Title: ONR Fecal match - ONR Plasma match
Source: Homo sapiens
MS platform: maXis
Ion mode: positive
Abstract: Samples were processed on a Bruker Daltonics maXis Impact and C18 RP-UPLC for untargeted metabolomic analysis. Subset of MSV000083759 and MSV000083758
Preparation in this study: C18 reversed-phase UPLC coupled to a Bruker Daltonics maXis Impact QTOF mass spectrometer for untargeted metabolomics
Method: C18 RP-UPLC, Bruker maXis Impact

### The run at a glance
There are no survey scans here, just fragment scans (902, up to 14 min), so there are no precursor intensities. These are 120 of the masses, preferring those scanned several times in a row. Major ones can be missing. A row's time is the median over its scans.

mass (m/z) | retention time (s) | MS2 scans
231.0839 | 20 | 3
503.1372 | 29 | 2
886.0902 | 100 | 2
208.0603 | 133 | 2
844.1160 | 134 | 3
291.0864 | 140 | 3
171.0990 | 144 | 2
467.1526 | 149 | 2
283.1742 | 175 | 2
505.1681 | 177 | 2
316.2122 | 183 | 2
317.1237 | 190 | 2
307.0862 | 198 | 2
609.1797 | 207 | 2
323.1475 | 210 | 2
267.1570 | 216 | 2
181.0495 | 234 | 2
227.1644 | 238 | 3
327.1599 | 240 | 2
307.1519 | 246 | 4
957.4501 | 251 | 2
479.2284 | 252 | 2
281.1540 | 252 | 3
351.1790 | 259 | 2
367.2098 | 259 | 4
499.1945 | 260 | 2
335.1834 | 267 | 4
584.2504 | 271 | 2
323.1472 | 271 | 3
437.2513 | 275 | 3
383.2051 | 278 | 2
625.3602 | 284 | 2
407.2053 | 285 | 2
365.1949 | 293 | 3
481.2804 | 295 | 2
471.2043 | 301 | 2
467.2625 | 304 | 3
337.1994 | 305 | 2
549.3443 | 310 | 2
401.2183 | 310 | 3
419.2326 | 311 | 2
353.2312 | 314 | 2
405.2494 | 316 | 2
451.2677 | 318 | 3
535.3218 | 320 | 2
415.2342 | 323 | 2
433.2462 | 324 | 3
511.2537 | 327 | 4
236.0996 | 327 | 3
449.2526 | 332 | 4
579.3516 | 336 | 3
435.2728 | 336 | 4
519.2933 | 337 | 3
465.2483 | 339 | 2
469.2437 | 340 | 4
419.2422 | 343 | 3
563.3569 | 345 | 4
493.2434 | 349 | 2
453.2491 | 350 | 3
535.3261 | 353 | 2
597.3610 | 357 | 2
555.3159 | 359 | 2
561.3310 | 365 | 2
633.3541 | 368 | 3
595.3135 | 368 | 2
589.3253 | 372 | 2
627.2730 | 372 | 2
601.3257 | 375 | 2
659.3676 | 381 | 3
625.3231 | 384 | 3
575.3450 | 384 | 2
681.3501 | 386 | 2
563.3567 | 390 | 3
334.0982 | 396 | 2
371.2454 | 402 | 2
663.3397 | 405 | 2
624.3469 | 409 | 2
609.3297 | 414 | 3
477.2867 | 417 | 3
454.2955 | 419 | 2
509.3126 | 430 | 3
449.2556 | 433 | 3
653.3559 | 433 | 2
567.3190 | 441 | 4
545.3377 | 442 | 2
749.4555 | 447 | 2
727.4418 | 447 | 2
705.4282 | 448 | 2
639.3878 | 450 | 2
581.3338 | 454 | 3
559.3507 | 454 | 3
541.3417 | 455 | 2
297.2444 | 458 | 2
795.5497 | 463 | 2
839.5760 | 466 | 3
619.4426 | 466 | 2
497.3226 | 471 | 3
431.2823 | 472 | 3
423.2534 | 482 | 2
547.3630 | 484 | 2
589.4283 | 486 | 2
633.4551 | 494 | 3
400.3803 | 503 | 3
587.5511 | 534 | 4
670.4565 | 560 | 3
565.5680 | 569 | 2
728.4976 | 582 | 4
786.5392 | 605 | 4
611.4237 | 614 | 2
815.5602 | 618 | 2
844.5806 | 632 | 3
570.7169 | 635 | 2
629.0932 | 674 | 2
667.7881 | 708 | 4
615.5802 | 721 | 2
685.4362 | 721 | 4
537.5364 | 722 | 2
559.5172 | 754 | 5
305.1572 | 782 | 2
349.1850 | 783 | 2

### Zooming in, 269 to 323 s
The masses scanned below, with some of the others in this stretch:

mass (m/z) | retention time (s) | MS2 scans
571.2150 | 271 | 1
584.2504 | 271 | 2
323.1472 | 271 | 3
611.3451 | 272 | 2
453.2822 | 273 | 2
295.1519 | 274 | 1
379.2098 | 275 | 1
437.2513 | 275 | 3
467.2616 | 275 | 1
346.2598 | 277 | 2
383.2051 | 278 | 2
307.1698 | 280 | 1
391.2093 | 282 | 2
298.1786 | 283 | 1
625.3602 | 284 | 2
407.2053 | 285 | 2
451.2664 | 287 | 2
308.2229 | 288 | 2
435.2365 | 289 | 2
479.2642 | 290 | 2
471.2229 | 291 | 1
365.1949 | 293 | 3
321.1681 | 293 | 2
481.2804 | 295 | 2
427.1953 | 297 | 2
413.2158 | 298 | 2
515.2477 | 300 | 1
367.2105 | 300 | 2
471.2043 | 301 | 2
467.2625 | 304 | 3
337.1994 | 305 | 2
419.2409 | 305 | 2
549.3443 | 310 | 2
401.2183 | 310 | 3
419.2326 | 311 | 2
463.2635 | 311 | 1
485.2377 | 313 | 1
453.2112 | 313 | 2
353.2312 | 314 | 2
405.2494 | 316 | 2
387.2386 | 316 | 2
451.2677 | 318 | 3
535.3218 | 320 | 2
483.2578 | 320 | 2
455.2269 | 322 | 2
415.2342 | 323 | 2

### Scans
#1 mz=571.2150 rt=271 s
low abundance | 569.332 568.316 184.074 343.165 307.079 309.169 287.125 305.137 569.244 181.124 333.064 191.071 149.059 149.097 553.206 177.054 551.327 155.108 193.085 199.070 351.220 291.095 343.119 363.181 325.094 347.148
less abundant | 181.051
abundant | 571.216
Neutral losses: H2O to 553.206. By mass alone: 155.108 C9H15O2+, 149.097 C10H13O+.

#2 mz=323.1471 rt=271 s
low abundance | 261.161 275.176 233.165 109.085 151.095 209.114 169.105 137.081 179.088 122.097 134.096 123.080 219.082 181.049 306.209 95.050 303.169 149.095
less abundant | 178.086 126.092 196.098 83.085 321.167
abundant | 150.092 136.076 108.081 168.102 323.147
By mass alone: 108.081 C7H10N+, 83.085 C6H11+.

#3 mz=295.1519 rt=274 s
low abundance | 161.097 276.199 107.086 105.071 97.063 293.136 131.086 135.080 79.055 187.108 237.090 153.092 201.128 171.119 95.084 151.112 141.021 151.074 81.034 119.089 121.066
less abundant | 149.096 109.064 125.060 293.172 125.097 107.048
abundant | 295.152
Ion formula probably C16H23O5+.
Peak assignments:
- m/z 79.055 C6H7+
- m/z 81.034 C5H5O+
- m/z 95.084 C7H11+
- m/z 97.063 C6H9O+
- m/z 107.048 C7H7O+
- m/z 107.086 C8H11+
- m/z 109.064 C7H9O+
- m/z 121.066 C8H9O+
- m/z 125.060 C7H9O2+
- m/z 125.097 C8H13O+
- m/z 131.086 C10H11+
- m/z 135.080 C9H11O+
- m/z 149.096 C10H13O+
- m/z 151.074 C9H11O2+
- m/z 151.112 C10H15O+
- m/z 153.092 C9H13O2+
- m/z 161.097 C11H13O+
- m/z 201.128 C14H17O+
- m/z 295.152 precursor

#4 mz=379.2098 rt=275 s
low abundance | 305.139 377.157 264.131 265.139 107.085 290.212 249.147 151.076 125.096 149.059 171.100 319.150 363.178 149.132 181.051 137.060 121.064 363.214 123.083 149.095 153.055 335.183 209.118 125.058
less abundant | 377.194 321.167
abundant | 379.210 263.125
Ion formula probably C19H32NaO6+.
Chance of each structure for C19H32O6 [M+Na]+:
- Octalactin A, CC(C)C(O)CC1OC1(C)C(=O)C(C)C1CCC(C)C(O)CC(=O)O1: 0.20
- something else: 0.80
Peak assignments:
- m/z 107.085 C8H11+
- m/z 121.064 C8H9O+
- m/z 125.058 C5H10NaO2+
- m/z 125.096 C8H13O+
- m/z 137.060 C8H9O2+
- m/z 149.059 C9H9O2+
- m/z 149.132 C11H17+
- m/z 151.076 C9H11O2+
- m/z 153.055 C8H9O3+
- m/z 209.118 C12H17O3+
- m/z 263.125 C13H20NaO4+
- m/z 265.139 C13H22NaO4+
- m/z 319.150 C16H24NaO5+
- m/z 363.178 C18H28NaO6+
- m/z 379.210 precursor

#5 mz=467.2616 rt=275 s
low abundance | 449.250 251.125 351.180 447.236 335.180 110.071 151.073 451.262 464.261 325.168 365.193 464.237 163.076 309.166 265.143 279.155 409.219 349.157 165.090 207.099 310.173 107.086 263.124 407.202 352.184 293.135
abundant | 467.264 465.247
Neutral losses: H2O to 449.250.

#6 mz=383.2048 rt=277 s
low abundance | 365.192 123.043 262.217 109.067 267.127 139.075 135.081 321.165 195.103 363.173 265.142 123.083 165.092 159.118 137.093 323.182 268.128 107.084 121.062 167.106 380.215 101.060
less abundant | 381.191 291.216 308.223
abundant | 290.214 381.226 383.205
Neutral losses: H2O to 365.192. By mass alone: 135.081 C9H11O+.

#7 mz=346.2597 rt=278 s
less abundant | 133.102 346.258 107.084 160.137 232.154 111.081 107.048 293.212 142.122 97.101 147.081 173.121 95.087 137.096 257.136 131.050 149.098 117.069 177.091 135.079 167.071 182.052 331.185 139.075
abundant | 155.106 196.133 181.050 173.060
Ion C18H36NO5+, likely [M+H]+ of C18H35NO5; structure open. This scan alone may not settle the call.
Peak assignments:
- m/z 95.087 C7H11+
- m/z 97.101 C7H13+
- m/z 107.048 C7H7O+
- m/z 107.084 C8H11+
- m/z 111.081 C7H11O+
- m/z 117.069 C9H9+
- m/z 133.102 C10H13+
- m/z 135.079 C9H11O+
- m/z 137.096 C9H13O+
- m/z 139.075 C8H11O2+
- m/z 142.122 C8H16NO+
- m/z 147.081 C10H11O+
- m/z 155.106 C9H15O2+
- m/z 167.071 C9H11O3+
- m/z 177.091 C11H13O2+
- m/z 232.154 C11H22NO4+
- m/z 293.212 C18H29O3+
- m/z 346.258 precursor

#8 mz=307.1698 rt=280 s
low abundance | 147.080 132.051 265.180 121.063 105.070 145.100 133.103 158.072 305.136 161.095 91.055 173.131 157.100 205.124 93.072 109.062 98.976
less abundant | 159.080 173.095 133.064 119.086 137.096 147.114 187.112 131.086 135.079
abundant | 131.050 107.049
Ranked ion formulas (unconfirmed): C21H23O2+, score 0.76. If C21H23O2+: assigned product ions: 205.124 C13H17O2+, 187.112 C13H15O+, 173.131 C13H17+, 173.095 C12H13O+, 161.095 C11H13O+, 159.080 C11H11O+, 157.100 C12H13+, 147.080 C10H11O+, 145.100 C11H13+, 137.096 C9H13O+, 135.079 C9H11O+, 133.064 C9H9O+, 131.086 C10H11+, 131.050 C9H7O+, 121.063 C8H9O+, 119.086 C9H11+, 107.049 C7H7O+, 105.070 C8H9+, 91.055 C7H7+.

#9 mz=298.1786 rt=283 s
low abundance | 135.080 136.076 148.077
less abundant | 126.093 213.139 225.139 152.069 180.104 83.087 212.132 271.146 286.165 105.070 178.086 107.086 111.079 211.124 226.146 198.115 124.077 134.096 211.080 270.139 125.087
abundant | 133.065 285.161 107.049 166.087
By mass alone: 134.096 C9H12N+, 124.077 C7H10NO+, 107.086 C8H11+, 105.070 C8H9+, 83.087 C6H11+.

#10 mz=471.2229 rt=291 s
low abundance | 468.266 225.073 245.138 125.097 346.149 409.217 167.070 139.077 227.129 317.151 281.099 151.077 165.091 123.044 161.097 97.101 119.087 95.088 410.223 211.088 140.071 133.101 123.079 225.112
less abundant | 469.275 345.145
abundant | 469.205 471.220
Ion formula probably C21H36NaO10+. The call may need more than this one scan.

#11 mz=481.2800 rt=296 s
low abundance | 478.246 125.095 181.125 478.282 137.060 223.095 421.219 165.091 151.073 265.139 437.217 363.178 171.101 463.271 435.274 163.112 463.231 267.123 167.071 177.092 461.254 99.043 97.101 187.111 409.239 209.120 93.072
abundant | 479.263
Ranked ion formulas (unconfirmed): C26H41O8+, score 0.75; C27H37N4O4+, score 0.24. If right, neutral C26H40O8, [M+H]+. If C26H41O8+: fragments: 463.271 C26H39O7+, 437.217 C23H33O8+, 435.274 C25H39O6+, 421.219 C23H33O7+, 409.239 C26H33O4+, 363.178 C20H27O6+, 267.123 C14H19O5+, 223.095 C12H15O4+, 187.111 C13H15O+, 177.092 C11H13O2+, 171.101 C9H15O3+, 167.071 C9H11O3+, 165.091 C10H13O2+, 163.112 C11H15O+, 137.060 C8H9O2+, 125.095 C8H13O+, 99.043 C5H7O2+, 97.101 C7H13+.

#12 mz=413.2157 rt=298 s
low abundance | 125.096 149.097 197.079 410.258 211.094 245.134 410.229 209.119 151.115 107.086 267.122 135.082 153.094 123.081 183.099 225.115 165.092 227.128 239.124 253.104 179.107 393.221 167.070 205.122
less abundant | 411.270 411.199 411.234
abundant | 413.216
By mass alone: 149.097 C10H13O+, 123.081 C8H11O+, 107.086 C8H11+.

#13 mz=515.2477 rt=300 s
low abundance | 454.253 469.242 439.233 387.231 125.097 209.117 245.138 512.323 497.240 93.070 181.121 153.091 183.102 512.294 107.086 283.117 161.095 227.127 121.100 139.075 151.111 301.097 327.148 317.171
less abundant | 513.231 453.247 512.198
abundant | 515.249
Neutral losses: H2O to 497.240, CH2O2 to 469.242. By mass alone: 107.086 C8H11+, 93.070 C7H9+.

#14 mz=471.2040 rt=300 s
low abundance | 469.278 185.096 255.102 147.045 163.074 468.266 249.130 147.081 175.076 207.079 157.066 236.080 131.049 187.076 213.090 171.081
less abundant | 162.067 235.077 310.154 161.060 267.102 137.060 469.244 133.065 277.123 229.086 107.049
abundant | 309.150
Ion formula probably C26H31O8+. This scan alone may not settle the call.
Peak assignments:
- m/z 107.049 C7H7O+
- m/z 131.049 C9H7O+
- m/z 133.065 C9H9O+
- m/z 137.060 C8H9O2+
- m/z 147.045 C9H7O2+
- m/z 147.081 C10H11O+
- m/z 157.066 C11H9O+
- m/z 161.060 C10H9O2+
- m/z 163.074 C10H11O2+
- m/z 171.081 C12H11O+
- m/z 175.076 C11H11O2+
- m/z 185.096 C13H13O+
- m/z 187.076 C12H11O2+
- m/z 207.079 C15H11O+
- m/z 213.090 C14H13O2+
- m/z 229.086 C14H13O3+
- m/z 235.077 C16H11O2+
- m/z 255.102 C16H15O3+
- m/z 267.102 C17H15O3+
- m/z 277.123 C19H17O2+
- m/z 309.150 C20H21O3+

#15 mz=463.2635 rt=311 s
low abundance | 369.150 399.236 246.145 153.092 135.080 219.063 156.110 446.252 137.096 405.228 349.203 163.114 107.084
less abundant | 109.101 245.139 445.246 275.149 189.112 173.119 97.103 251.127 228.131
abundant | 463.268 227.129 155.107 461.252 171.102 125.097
By mass alone: 109.101 C8H13+. Ranked ion formulas (unconfirmed): C21H39N2O9+, score 0.16.

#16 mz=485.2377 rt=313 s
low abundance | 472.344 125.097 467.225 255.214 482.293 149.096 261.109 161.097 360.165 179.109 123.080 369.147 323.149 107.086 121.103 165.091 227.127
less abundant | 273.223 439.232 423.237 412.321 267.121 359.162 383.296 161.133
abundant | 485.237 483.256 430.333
Neutral losses: H2O to 467.225, CH2O2 to 439.232, C12H20O10 to 161.133. By mass alone: 161.133 C12H17+, 125.097 C8H13O+, 107.086 C8H11+.

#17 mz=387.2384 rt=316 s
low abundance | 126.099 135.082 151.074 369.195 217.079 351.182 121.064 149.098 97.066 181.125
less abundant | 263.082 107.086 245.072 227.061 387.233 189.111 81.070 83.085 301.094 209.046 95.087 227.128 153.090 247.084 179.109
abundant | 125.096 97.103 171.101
Ion formula C20H35O7+; adduct and structure open. This ion alone may not settle the call.

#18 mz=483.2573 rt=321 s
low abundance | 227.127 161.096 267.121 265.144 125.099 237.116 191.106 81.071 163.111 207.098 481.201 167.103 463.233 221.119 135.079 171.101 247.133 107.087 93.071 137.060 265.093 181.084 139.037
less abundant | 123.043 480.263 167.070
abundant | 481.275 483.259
By mass alone: 107.087 C8H11+, 93.071 C7H9+.

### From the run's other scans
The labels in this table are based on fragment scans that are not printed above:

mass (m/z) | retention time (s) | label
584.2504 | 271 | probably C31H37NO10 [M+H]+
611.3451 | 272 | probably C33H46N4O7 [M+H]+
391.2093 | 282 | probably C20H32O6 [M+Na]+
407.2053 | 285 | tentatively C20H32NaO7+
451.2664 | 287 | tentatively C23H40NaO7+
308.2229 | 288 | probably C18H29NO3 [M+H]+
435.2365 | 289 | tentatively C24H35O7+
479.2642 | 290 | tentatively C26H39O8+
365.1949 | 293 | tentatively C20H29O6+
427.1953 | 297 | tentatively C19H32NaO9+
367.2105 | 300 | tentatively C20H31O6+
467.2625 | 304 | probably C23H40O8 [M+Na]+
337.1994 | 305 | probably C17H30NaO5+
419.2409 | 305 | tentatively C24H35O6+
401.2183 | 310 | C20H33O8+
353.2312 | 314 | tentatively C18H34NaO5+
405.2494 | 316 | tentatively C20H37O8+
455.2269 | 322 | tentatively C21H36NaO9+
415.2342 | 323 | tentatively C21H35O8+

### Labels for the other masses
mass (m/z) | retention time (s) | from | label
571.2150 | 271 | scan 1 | unknown
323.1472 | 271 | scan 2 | unknown
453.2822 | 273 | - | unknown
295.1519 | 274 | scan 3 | tentatively C16H23O5+
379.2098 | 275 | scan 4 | tentatively C19H32NaO6+
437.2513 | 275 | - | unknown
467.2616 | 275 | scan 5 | unknown
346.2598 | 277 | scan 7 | probably C18H35NO5 [M+H]+
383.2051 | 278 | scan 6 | unknown
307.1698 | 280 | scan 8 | unknown
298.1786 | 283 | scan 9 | unknown
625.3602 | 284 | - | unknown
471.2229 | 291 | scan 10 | tentatively C21H36NaO10+
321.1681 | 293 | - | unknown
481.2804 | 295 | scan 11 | unknown
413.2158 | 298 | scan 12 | unknown
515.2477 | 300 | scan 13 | unknown
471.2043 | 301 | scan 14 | tentatively C26H31O8+
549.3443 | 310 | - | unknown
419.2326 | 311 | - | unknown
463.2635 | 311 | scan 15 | unknown
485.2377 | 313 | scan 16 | unknown
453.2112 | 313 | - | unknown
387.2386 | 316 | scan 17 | probably C20H35O7+
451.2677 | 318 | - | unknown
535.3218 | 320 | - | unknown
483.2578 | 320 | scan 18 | unknown